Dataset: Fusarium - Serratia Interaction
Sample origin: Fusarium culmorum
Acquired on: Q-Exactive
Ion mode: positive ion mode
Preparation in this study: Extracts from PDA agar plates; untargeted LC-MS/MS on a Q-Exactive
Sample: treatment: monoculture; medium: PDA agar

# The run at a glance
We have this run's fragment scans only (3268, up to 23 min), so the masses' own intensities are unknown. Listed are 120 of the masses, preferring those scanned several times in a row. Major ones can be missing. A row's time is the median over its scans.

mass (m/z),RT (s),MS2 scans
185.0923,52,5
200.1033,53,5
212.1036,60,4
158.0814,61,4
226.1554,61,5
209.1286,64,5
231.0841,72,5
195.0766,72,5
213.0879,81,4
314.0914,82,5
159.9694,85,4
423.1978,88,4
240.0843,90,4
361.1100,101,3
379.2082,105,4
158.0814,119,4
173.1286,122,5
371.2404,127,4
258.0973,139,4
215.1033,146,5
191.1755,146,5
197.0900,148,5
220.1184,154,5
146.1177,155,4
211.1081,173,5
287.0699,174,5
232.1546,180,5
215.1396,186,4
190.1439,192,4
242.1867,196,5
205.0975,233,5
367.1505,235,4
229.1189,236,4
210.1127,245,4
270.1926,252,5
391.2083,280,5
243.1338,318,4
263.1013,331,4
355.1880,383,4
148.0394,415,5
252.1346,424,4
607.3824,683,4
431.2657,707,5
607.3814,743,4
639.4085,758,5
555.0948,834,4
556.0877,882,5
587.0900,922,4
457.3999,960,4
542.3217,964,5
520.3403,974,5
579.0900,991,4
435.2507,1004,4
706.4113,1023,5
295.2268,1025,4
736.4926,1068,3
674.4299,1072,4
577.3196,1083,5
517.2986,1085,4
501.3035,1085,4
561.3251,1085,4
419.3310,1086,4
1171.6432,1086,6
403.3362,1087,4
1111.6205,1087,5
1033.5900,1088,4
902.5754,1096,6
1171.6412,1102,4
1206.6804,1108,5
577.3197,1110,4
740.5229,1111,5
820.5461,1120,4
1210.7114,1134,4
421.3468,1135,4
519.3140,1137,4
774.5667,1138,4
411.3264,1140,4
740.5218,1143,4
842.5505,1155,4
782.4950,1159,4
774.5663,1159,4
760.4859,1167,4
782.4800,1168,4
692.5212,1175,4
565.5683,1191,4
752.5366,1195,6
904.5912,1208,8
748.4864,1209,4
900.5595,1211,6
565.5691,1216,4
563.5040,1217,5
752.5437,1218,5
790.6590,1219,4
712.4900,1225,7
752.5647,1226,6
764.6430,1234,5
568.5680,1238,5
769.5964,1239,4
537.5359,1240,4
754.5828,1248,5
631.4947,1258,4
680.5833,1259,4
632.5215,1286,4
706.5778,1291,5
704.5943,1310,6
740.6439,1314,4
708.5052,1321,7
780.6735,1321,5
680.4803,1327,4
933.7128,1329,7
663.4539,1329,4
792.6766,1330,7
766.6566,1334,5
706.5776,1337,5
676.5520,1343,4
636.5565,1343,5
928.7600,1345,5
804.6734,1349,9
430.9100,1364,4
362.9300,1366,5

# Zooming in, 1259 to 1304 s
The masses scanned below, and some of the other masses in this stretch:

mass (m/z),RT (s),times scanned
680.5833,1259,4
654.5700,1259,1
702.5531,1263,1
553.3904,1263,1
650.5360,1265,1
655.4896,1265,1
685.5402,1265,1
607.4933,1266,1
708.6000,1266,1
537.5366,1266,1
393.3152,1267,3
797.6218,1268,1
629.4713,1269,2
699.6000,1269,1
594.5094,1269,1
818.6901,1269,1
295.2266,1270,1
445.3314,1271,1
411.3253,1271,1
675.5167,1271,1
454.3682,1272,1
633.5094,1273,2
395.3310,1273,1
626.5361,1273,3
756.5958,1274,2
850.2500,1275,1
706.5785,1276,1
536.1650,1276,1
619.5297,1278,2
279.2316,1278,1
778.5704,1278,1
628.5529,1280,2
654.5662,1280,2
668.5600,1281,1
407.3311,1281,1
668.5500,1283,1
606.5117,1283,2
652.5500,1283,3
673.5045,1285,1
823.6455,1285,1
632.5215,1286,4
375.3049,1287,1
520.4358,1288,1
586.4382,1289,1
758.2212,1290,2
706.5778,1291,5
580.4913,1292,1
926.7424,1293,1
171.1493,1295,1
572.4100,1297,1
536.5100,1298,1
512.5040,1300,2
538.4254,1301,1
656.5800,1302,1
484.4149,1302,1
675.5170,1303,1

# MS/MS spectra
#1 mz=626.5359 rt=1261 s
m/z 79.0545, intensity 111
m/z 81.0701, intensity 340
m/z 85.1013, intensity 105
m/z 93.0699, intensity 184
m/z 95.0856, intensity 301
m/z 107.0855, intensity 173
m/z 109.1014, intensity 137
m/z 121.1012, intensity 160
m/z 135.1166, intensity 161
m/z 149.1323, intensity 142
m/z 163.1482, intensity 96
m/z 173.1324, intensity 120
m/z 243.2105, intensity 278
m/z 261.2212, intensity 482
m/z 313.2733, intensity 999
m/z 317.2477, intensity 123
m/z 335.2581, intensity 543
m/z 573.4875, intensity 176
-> Best ion formula, uncertain: C37H72NO6+.
Peaks: 79.0545 C6H7+; 81.0701 C6H9+; 85.1013 C6H13+; 93.0699 C7H9+; 95.0856 C7H11+; 107.0855 C8H11+; 109.1014 C8H13+; 121.1012 C9H13+; 135.1166 C10H15+; 149.1323 C11H17+; 163.1482 C12H19+; 173.1324 C13H17+; 243.2105 C18H27+; 261.2212 C18H29O+; 313.2733 C19H37O3+; 317.2477 C21H33O2+; 335.2581 C21H35O3+; 573.4875 C37H65O4+

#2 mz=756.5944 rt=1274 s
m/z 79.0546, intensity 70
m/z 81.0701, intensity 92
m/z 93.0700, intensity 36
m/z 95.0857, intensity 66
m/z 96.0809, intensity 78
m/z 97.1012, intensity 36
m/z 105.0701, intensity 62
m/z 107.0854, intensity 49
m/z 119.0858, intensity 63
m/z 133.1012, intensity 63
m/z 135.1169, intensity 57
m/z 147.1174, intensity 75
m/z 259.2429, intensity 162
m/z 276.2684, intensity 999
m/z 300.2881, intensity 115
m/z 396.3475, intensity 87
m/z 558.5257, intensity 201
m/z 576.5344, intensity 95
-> C43H82NO9+; most likely C43H81NO9 as [M+H]+. No structure assigned. Class: Sphingolipids.
Peaks: 79.0546 C6H7+; 81.0701 C6H9+; 95.0857 C7H11+; 96.0809 C6H10N+; 105.0701 C8H9+; 107.0854 C8H11+; 119.0858 C9H11+; 133.1012 C10H13+; 135.1169 C10H15+; 147.1174 C11H15+; 259.2429 C19H31+; 276.2684 C19H34N+; 396.3475 C24H46NO3+; 558.5257 C37H68NO2+; 576.5344 C37H70NO3+

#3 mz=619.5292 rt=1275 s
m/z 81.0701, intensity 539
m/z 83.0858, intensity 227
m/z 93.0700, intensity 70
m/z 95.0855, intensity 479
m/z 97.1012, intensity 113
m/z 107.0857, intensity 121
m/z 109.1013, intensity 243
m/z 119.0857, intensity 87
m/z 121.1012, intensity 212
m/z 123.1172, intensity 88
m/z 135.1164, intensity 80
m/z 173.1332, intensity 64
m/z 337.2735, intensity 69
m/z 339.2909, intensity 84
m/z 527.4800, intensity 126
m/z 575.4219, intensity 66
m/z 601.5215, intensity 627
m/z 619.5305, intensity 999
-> Composition C39H71O5+; not identified further.
Peaks: 81.0701 C6H9+; 83.0858 C6H11+; 93.0700 C7H9+; 95.0855 C7H11+; 97.1012 C7H13+; 107.0857 C8H11+; 109.1013 C8H13+; 119.0857 C9H11+; 121.1012 C9H13+; 123.1172 C9H15+; 135.1164 C10H15+; 173.1332 C13H17+; 337.2735 C21H37O3+; 339.2909 C21H39O3+; 527.4800 C36H63O2+; 601.5215 C39H69O4+; 619.5305 C39H71O5+ precursor

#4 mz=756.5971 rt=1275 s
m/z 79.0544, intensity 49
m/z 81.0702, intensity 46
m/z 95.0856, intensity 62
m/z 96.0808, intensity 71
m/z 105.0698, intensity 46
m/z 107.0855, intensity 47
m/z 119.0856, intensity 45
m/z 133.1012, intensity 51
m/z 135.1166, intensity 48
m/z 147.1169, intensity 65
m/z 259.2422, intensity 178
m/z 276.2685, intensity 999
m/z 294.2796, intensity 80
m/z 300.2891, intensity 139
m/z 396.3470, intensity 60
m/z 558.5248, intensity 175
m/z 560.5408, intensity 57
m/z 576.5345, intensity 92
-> C43H82NO9+; most likely C43H81NO9 as [M+H]+. No structure assigned.
Peaks: 79.0544 C6H7+; 81.0702 C6H9+; 95.0856 C7H11+; 96.0808 C6H10N+; 105.0698 C8H9+; 107.0855 C8H11+; 119.0856 C9H11+; 133.1012 C10H13+; 135.1166 C10H15+; 147.1169 C11H15+; 259.2422 C19H31+; 276.2685 C19H34N+; 294.2796 C19H36NO+; 300.2891 C18H38NO2+; 396.3470 C24H46NO3+; 558.5248 C37H68NO2+; 560.5408 C37H70NO2+; 576.5345 C37H70NO3+

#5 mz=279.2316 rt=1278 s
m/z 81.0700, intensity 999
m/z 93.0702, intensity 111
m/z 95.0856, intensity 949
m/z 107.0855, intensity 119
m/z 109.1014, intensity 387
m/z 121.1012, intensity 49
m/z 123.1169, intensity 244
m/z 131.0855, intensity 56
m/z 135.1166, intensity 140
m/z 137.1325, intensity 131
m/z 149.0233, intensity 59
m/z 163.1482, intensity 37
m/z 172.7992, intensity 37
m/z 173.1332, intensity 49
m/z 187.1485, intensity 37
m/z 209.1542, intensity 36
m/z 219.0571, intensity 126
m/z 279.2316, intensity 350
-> Composition C18H31O2+; not identified further.
Peaks: 81.0700 C6H9+; 93.0702 C7H9+; 95.0856 C7H11+; 107.0855 C8H11+; 109.1014 C8H13+; 121.1012 C9H13+; 123.1169 C9H15+; 131.0855 C10H11+; 135.1166 C10H15+; 137.1325 C10H17+; 279.2316 C18H31O2+ precursor

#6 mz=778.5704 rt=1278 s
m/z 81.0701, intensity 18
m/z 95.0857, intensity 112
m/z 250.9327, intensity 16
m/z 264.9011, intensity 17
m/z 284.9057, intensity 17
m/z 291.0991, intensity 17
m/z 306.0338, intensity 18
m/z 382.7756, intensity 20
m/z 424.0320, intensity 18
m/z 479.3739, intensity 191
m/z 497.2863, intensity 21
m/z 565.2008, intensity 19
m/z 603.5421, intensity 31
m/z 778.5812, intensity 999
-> Fragments with one fitting formula: 95.0857 C7H11+, 81.0701 C6H9+.

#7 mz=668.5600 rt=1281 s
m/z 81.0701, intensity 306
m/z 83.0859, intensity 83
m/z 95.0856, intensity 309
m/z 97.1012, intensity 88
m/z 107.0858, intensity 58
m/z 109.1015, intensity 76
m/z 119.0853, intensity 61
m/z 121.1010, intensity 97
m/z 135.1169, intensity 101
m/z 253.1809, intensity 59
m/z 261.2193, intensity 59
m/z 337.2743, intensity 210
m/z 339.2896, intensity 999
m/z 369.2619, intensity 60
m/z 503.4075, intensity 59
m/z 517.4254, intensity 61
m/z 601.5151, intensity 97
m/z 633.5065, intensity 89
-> Fragments with one fitting formula: 135.1169 C10H15+, 121.1010 C9H13+, 119.0853 C9H11+, 109.1015 C8H13+, 107.0858 C8H11+, 97.1012 C7H13+, 95.0856 C7H11+, 83.0859 C6H11+, 81.0701 C6H9+.

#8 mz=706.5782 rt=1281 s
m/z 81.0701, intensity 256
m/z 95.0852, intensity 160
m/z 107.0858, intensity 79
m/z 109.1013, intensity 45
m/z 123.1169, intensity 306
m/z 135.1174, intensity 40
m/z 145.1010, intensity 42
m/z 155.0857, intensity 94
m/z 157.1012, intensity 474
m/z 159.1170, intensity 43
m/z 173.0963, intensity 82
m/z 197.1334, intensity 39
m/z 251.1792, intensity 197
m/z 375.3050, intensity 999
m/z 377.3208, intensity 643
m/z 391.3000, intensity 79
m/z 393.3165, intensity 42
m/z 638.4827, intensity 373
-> Fragments with one fitting formula: 157.1012 C12H13+, 155.0857 C12H11+, 123.1169 C9H15+, 107.0858 C8H11+, 95.0852 C7H11+, 81.0701 C6H9+. Ranked ion formulas (unconfirmed): C46H76NO4+, score 0.46.

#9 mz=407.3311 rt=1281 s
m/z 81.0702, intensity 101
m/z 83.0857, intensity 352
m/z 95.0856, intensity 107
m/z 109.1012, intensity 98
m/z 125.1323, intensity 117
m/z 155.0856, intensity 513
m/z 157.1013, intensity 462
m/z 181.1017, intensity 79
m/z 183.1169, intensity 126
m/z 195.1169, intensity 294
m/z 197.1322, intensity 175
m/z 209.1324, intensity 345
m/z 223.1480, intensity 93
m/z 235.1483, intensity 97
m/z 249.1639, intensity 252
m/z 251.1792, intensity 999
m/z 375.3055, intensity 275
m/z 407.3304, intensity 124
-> Composition C29H43O+; not identified further.
Peaks: 81.0702 C6H9+; 83.0857 C6H11+; 95.0856 C7H11+; 109.1012 C8H13+; 125.1323 C9H17+; 155.0856 C12H11+; 157.1013 C12H13+; 181.1017 C14H13+; 183.1169 C14H15+; 195.1169 C15H15+; 197.1322 C15H17+; 209.1324 C16H17+; 223.1480 C17H19+; 235.1483 C18H19+; 249.1639 C19H21+; 251.1792 C19H23+; 375.3055 C28H39+; 407.3304 C29H43O+ precursor

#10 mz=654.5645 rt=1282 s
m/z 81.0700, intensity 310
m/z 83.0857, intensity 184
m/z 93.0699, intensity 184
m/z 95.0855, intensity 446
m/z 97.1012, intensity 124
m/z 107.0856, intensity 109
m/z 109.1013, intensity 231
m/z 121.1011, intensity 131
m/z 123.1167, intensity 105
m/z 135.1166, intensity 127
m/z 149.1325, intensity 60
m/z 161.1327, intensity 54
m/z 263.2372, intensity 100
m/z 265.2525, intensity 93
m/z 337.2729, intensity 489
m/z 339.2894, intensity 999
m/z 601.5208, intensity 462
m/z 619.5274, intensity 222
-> C39H76NO6+; most likely C39H72O6 as [M+NH4]+. No structure assigned.
Peaks: 81.0700 C6H9+; 83.0857 C6H11+; 93.0699 C7H9+; 95.0855 C7H11+; 97.1012 C7H13+; 107.0856 C8H11+; 109.1013 C8H13+; 121.1011 C9H13+; 123.1167 C9H15+; 135.1166 C10H15+; 149.1325 C11H17+; 161.1327 C12H17+; 263.2372 C18H31O+; 265.2525 C18H33O+; 337.2729 C21H37O3+; 339.2894 C21H39O3+; 601.5208 C39H69O4+; 619.5274 C39H71O5+

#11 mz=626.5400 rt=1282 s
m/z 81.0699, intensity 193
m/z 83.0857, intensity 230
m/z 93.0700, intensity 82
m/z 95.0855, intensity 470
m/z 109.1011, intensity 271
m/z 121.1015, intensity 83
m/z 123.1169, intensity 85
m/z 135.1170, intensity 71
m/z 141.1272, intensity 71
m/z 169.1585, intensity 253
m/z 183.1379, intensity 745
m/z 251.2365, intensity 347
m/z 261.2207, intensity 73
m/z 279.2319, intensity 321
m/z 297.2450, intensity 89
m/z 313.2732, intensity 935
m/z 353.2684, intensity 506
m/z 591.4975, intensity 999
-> C37H72NO6+; most likely C37H68O6 as [M+NH4]+. No structure assigned.
Peaks: 81.0699 C6H9+; 83.0857 C6H11+; 93.0700 C7H9+; 95.0855 C7H11+; 109.1011 C8H13+; 121.1015 C9H13+; 123.1169 C9H15+; 135.1170 C10H15+; 141.1272 C9H17O+; 169.1585 C11H21O+; 183.1379 C11H19O2+; 251.2365 C17H31O+; 261.2207 C18H29O+; 279.2319 C18H31O2+; 313.2732 C19H37O3+; 353.2684 C21H37O4+; 591.4975 C37H67O5+

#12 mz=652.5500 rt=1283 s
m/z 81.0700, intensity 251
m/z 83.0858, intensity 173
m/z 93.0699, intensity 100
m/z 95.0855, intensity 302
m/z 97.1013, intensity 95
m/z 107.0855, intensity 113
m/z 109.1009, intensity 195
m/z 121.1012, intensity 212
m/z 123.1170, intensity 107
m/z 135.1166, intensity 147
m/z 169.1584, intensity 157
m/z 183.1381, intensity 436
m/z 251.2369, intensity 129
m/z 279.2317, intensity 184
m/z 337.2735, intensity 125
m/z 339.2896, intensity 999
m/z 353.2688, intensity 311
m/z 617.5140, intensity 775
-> Best ion formula, uncertain: C39H74NO6+.
Peaks: 81.0700 C6H9+; 83.0858 C6H11+; 93.0699 C7H9+; 95.0855 C7H11+; 97.1013 C7H13+; 107.0855 C8H11+; 109.1009 C8H13+; 121.1012 C9H13+; 123.1170 C9H15+; 135.1166 C10H15+; 169.1584 C11H21O+; 183.1381 C11H19O2+; 251.2369 C17H31O+; 279.2317 C18H31O2+; 337.2735 C21H37O3+; 339.2896 C21H39O3+; 353.2688 C21H37O4+; 617.5140 C39H69O5+

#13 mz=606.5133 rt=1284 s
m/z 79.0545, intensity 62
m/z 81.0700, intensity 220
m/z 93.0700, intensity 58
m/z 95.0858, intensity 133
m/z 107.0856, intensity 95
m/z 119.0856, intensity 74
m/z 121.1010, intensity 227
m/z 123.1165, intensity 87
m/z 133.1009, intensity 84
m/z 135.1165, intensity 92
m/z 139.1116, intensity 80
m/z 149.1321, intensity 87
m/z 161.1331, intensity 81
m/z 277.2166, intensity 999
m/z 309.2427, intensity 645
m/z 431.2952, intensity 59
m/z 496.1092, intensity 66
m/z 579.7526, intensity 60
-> C37H68NO5+; most likely C37H64O5 as [M+NH4]+. No structure assigned. Class: Glycerolipids.
Peaks: 79.0545 C6H7+; 81.0700 C6H9+; 93.0700 C7H9+; 95.0858 C7H11+; 107.0856 C8H11+; 119.0856 C9H11+; 121.1010 C9H13+; 123.1165 C9H15+; 133.1009 C10H13+; 135.1165 C10H15+; 139.1116 C9H15O+; 149.1321 C11H17+; 161.1331 C12H17+; 277.2166 C18H29O2+; 309.2427 C19H33O3+

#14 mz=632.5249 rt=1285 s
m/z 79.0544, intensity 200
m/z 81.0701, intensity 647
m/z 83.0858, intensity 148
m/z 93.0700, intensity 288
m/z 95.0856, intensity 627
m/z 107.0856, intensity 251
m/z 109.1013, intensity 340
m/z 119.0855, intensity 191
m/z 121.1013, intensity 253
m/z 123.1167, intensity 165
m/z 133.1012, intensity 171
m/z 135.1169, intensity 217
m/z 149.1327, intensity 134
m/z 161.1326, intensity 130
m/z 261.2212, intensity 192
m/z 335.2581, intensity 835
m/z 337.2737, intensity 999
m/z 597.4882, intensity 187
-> The fragments point to diacylglycerol: DG 18:2_18:3, C39H66O5, [M+NH4]+.
Peaks: 79.0544 C6H7+; 81.0701 C6H9+; 83.0858 C6H11+; 93.0700 C7H9+; 95.0856 C7H11+; 107.0856 C8H11+; 109.1013 C8H13+; 119.0855 C9H11+; 121.1013 C9H13+; 123.1167 C9H15+; 133.1012 C10H13+; 135.1169 C10H15+; 149.1327 C11H17+; 161.1326 C12H17+; 261.2212 C18H29O+; 335.2581 C21H35O3+; 337.2737 C21H37O3+; 597.4882 C39H65O4+

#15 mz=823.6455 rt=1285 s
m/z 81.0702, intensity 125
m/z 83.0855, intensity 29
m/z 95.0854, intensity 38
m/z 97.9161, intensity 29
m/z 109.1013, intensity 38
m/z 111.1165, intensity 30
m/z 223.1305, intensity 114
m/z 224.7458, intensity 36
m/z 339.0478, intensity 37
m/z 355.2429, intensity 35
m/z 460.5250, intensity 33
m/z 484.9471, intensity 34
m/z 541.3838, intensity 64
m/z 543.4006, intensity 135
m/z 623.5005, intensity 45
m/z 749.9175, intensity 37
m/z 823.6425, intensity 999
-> Fragments with one fitting formula: 111.1165 C8H15+, 109.1013 C8H13+, 95.0854 C7H11+, 83.0855 C6H11+, 81.0702 C6H9+.

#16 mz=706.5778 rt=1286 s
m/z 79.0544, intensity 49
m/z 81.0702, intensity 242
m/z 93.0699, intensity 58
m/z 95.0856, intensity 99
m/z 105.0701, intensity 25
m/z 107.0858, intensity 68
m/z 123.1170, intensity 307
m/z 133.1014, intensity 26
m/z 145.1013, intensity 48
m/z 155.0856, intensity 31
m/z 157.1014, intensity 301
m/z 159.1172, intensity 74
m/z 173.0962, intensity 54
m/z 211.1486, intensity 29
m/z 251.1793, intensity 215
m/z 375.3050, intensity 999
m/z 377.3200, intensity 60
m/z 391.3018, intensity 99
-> Fragments with one fitting formula: 159.1172 C12H15+, 157.1014 C12H13+, 123.1170 C9H15+, 107.0858 C8H11+, 95.0856 C7H11+, 93.0699 C7H9+, 81.0702 C6H9+. Ranked ion formulas (unconfirmed): C46H76NO4+, score 0.49.

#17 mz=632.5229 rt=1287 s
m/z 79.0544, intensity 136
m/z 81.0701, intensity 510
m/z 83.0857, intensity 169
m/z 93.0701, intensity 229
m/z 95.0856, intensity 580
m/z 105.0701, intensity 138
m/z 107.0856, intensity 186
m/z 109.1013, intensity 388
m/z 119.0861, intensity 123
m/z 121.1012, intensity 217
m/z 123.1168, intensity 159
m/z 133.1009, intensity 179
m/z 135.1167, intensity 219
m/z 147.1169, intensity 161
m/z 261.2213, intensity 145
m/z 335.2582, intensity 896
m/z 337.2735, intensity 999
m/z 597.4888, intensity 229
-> [M+NH4]+ of DG 18:2_18:3, C39H66O5 (rule-based lipid annotation).
Peaks: 79.0544 C6H7+; 81.0701 C6H9+; 83.0857 C6H11+; 93.0701 C7H9+; 95.0856 C7H11+; 105.0701 C8H9+; 107.0856 C8H11+; 109.1013 C8H13+; 119.0861 C9H11+; 121.1012 C9H13+; 123.1168 C9H15+; 133.1009 C10H13+; 135.1167 C10H15+; 147.1169 C11H15+; 261.2213 C18H29O+; 335.2582 C21H35O3+; 337.2735 C21H37O3+; 597.4888 C39H65O4+

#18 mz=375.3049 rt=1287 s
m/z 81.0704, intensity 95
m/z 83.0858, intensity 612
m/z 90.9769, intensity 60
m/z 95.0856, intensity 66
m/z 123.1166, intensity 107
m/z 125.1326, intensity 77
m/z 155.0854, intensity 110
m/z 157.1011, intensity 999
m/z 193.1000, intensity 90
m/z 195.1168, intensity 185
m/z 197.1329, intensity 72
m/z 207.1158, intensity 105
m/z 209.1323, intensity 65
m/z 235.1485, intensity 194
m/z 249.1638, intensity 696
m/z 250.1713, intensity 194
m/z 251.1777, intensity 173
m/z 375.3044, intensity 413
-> Composition C28H39+; not identified further.
Peaks: 81.0704 C6H9+; 83.0858 C6H11+; 95.0856 C7H11+; 123.1166 C9H15+; 125.1326 C9H17+; 155.0854 C12H11+; 157.1011 C12H13+; 195.1168 C15H15+; 197.1329 C15H17+; 209.1323 C16H17+; 235.1485 C18H19+; 249.1638 C19H21+; 250.1713 C19H22+•; 375.3044 C28H39+ precursor

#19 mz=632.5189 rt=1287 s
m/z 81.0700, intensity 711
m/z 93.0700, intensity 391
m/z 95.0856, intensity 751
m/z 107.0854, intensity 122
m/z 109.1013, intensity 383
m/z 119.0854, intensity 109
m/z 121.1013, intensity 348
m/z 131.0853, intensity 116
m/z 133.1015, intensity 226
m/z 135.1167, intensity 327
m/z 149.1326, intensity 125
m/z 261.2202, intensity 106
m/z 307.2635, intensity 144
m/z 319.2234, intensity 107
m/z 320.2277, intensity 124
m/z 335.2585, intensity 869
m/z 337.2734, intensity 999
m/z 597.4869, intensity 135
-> Fragments with one fitting formula: 149.1326 C11H17+, 135.1167 C10H15+, 133.1015 C10H13+, 131.0853 C10H11+, 121.1013 C9H13+, 119.0854 C9H11+, 109.1013 C8H13+, 107.0854 C8H11+, 95.0856 C7H11+, 93.0700 C7H9+, 81.0700 C6H9+.

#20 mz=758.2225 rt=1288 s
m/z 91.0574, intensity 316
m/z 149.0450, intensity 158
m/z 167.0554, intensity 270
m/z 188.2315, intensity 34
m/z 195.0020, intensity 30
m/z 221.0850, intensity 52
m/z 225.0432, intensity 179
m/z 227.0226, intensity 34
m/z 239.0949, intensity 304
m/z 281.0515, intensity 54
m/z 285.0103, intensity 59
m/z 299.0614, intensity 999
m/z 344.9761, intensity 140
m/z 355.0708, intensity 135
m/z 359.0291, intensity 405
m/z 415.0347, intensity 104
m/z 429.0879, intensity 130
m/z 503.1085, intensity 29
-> Reads as siloxane background ion.

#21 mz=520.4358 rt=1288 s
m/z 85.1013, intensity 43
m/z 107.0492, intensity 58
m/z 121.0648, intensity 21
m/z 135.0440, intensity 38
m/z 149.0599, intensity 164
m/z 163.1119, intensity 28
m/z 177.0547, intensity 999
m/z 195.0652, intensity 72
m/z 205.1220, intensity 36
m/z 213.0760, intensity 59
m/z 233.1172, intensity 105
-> C32H58NO4+; most likely C32H54O4 as [M+NH4]+. No structure assigned.
Peaks: 85.1013 C6H13+; 107.0492 C7H7O+; 149.0599 C9H9O2+; 177.0547 C10H9O3+; 195.0652 C10H11O4+; 233.1172 C14H17O3+

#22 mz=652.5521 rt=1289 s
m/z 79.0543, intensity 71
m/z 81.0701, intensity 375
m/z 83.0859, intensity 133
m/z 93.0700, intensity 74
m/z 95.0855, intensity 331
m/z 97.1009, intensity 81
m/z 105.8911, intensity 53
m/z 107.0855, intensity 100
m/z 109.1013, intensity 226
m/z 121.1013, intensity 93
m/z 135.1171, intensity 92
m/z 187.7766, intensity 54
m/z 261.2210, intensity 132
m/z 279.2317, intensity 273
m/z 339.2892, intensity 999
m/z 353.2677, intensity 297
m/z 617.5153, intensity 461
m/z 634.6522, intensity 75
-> Best ion formula, uncertain: C39H74NO6+.
Peaks: 79.0543 C6H7+; 81.0701 C6H9+; 83.0859 C6H11+; 93.0700 C7H9+; 95.0855 C7H11+; 97.1009 C7H13+; 107.0855 C8H11+; 109.1013 C8H13+; 121.1013 C9H13+; 135.1171 C10H15+; 261.2210 C18H29O+; 279.2317 C18H31O2+; 339.2892 C21H39O3+; 353.2677 C21H37O4+; 617.5153 C39H69O5+

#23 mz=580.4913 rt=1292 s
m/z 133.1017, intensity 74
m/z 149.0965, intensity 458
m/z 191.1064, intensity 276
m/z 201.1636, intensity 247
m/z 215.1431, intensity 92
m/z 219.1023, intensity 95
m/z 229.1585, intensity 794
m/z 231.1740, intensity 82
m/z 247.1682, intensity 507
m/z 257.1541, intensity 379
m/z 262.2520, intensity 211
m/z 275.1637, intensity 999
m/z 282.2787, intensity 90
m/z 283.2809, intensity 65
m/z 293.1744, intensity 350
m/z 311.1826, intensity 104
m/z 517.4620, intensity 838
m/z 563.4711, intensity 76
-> Composition C35H66NO5+; not identified further.
Peaks: 133.1017 C10H13+; 149.0965 C10H13O+; 191.1064 C12H15O2+; 201.1636 C15H21+; 215.1431 C15H19O+; 219.1023 C13H15O3+; 229.1585 C16H21O+; 231.1740 C16H23O+; 247.1682 C16H23O2+; 257.1541 C17H21O2+; 262.2520 C18H32N+; 275.1637 C17H23O3+; 282.2787 C18H36NO+; 293.1744 C17H25O4+; 517.4620 C34H61O3+

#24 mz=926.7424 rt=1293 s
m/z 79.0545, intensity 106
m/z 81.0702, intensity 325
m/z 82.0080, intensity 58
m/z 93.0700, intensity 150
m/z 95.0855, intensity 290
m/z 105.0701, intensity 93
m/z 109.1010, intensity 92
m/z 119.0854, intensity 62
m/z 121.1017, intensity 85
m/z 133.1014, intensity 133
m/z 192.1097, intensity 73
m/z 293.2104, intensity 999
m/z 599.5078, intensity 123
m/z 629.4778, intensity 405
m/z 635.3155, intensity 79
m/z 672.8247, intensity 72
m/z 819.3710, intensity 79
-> Best ion formula, uncertain: C55H101NNaO8+. This ion alone may not settle the call.
Peaks: 79.0545 C6H7+; 81.0702 C6H9+; 93.0700 C7H9+; 95.0855 C7H11+; 105.0701 C8H9+; 109.1010 C8H13+; 119.0854 C9H11+; 121.1017 C9H13+; 133.1014 C10H13+; 293.2104 C18H29O3+

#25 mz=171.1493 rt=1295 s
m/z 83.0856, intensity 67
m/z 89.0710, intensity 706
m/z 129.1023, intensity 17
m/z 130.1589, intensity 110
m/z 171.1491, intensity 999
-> C9H19N2O+; most likely C9H18N2O as [M+H]+. No structure assigned.
Peaks: 83.0856 C6H11+; 89.0710 C3H9N2O+; 171.1491 C9H19N2O+ precursor

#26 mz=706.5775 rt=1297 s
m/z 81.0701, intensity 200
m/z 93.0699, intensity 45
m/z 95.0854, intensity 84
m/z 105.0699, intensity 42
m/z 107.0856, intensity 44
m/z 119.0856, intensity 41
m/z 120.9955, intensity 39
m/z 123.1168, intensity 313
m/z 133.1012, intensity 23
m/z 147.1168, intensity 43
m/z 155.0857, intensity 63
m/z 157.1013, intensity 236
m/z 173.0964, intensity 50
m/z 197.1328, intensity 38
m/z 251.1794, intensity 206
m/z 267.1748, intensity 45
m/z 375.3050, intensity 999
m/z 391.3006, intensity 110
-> Ranked ion formulas (unconfirmed): C46H76NO4+, score 0.51. If C46H76NO4+: fragments: 391.3006 C28H39O+, 375.3050 C28H39+, 267.1748 C19H23O+, 251.1794 C19H23+, 173.0964 C12H13O+, 157.1013 C12H13+, 155.0857 C12H11+, 147.1168 C11H15+, 123.1168 C9H15+, 119.0856 C9H11+, 107.0856 C8H11+, 105.0699 C8H9+, 95.0854 C7H11+, 93.0699 C7H9+, 81.0701 C6H9+.

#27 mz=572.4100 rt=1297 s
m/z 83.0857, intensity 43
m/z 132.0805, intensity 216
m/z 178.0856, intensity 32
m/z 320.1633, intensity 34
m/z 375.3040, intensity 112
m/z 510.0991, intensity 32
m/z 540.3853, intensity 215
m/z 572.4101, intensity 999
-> Precursor loses CH4O to 540.3853. Ranked ion formulas (unconfirmed): C38H54NO3+, score 0.74. If C38H54NO3+: fragments: 540.3853 C37H50NO2+, 375.3040 C28H39+, 320.1633 C21H22NO2+, 178.0856 C10H12NO2+, 132.0805 C9H10N+, 83.0857 C6H11+.

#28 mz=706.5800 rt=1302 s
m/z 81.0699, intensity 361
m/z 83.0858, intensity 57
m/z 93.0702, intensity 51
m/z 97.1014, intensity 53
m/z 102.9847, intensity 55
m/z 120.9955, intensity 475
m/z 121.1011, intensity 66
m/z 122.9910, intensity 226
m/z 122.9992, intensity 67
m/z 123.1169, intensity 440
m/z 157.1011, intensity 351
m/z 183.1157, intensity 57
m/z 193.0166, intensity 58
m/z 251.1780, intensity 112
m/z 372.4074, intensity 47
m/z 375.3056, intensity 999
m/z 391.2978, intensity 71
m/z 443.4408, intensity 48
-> Fragments with one fitting formula: 157.1011 C12H13+, 123.1169 C9H15+, 121.1011 C9H13+, 97.1014 C7H13+, 93.0702 C7H9+, 83.0858 C6H11+, 81.0699 C6H9+.

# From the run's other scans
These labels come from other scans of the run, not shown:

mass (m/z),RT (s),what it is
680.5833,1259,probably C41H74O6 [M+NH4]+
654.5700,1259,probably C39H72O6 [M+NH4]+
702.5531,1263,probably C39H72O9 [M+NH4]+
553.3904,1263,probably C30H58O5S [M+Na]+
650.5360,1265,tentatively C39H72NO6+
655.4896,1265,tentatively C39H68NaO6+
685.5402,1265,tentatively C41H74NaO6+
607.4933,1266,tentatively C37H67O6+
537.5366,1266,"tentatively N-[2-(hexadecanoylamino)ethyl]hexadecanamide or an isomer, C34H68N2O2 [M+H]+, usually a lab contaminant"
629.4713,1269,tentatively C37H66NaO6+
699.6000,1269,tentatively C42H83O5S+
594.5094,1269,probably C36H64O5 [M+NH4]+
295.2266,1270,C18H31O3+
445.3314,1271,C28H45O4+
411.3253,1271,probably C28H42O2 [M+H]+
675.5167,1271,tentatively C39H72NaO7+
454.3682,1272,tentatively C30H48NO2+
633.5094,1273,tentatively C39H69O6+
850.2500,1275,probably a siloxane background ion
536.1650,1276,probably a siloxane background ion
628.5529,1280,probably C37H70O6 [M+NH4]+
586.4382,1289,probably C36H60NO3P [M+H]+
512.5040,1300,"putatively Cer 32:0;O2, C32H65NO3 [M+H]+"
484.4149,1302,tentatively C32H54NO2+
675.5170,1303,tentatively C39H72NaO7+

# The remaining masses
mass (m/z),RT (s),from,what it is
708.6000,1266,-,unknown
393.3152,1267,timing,probably [M+H-H2O]+ of the molecule that gives 411.3253 (C28H42O2)
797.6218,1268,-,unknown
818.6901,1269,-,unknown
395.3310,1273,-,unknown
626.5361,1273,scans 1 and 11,probably C37H68O6 [M+NH4]+
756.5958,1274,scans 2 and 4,probably C43H81NO9 [M+H]+
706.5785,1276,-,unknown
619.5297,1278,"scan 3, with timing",probably [M+H-H2O]+ of the molecule that gives 654.5662 (C39H72O6)
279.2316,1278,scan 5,C18H31O2+
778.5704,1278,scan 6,unknown
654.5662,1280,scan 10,probably C39H72O6 [M+NH4]+
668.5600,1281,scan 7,unknown
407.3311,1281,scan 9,C29H43O+
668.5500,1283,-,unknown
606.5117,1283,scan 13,probably C37H64O5 [M+NH4]+
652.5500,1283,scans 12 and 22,tentatively C39H74NO6+
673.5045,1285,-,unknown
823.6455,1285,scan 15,unknown
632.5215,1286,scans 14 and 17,"DG 18:2_18:3, C39H66O5 [M+NH4]+"
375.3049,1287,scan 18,C28H39+
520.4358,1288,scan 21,probably C32H54O4 [M+NH4]+
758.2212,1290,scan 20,probably a siloxane background ion
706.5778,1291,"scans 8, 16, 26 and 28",unknown
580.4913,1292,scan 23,C35H66NO5+
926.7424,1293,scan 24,tentatively C55H101NNaO8+
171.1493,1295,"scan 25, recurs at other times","probably C9H18N2O [M+H]+ (perhaps background, or a peak's tail)"
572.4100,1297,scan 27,unknown
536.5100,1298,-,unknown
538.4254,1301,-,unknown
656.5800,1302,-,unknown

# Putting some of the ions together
- At 1271 s, 2 masses probably come from one molecule, C28H42O2: 411.3253 [M+H]+ and 393.3152 [M+H-H2O]+.
- At 1280 s, 2 masses probably come from one molecule, C39H72O6: 654.5662 [M+NH4]+ and 619.5297 [M+H-H2O]+.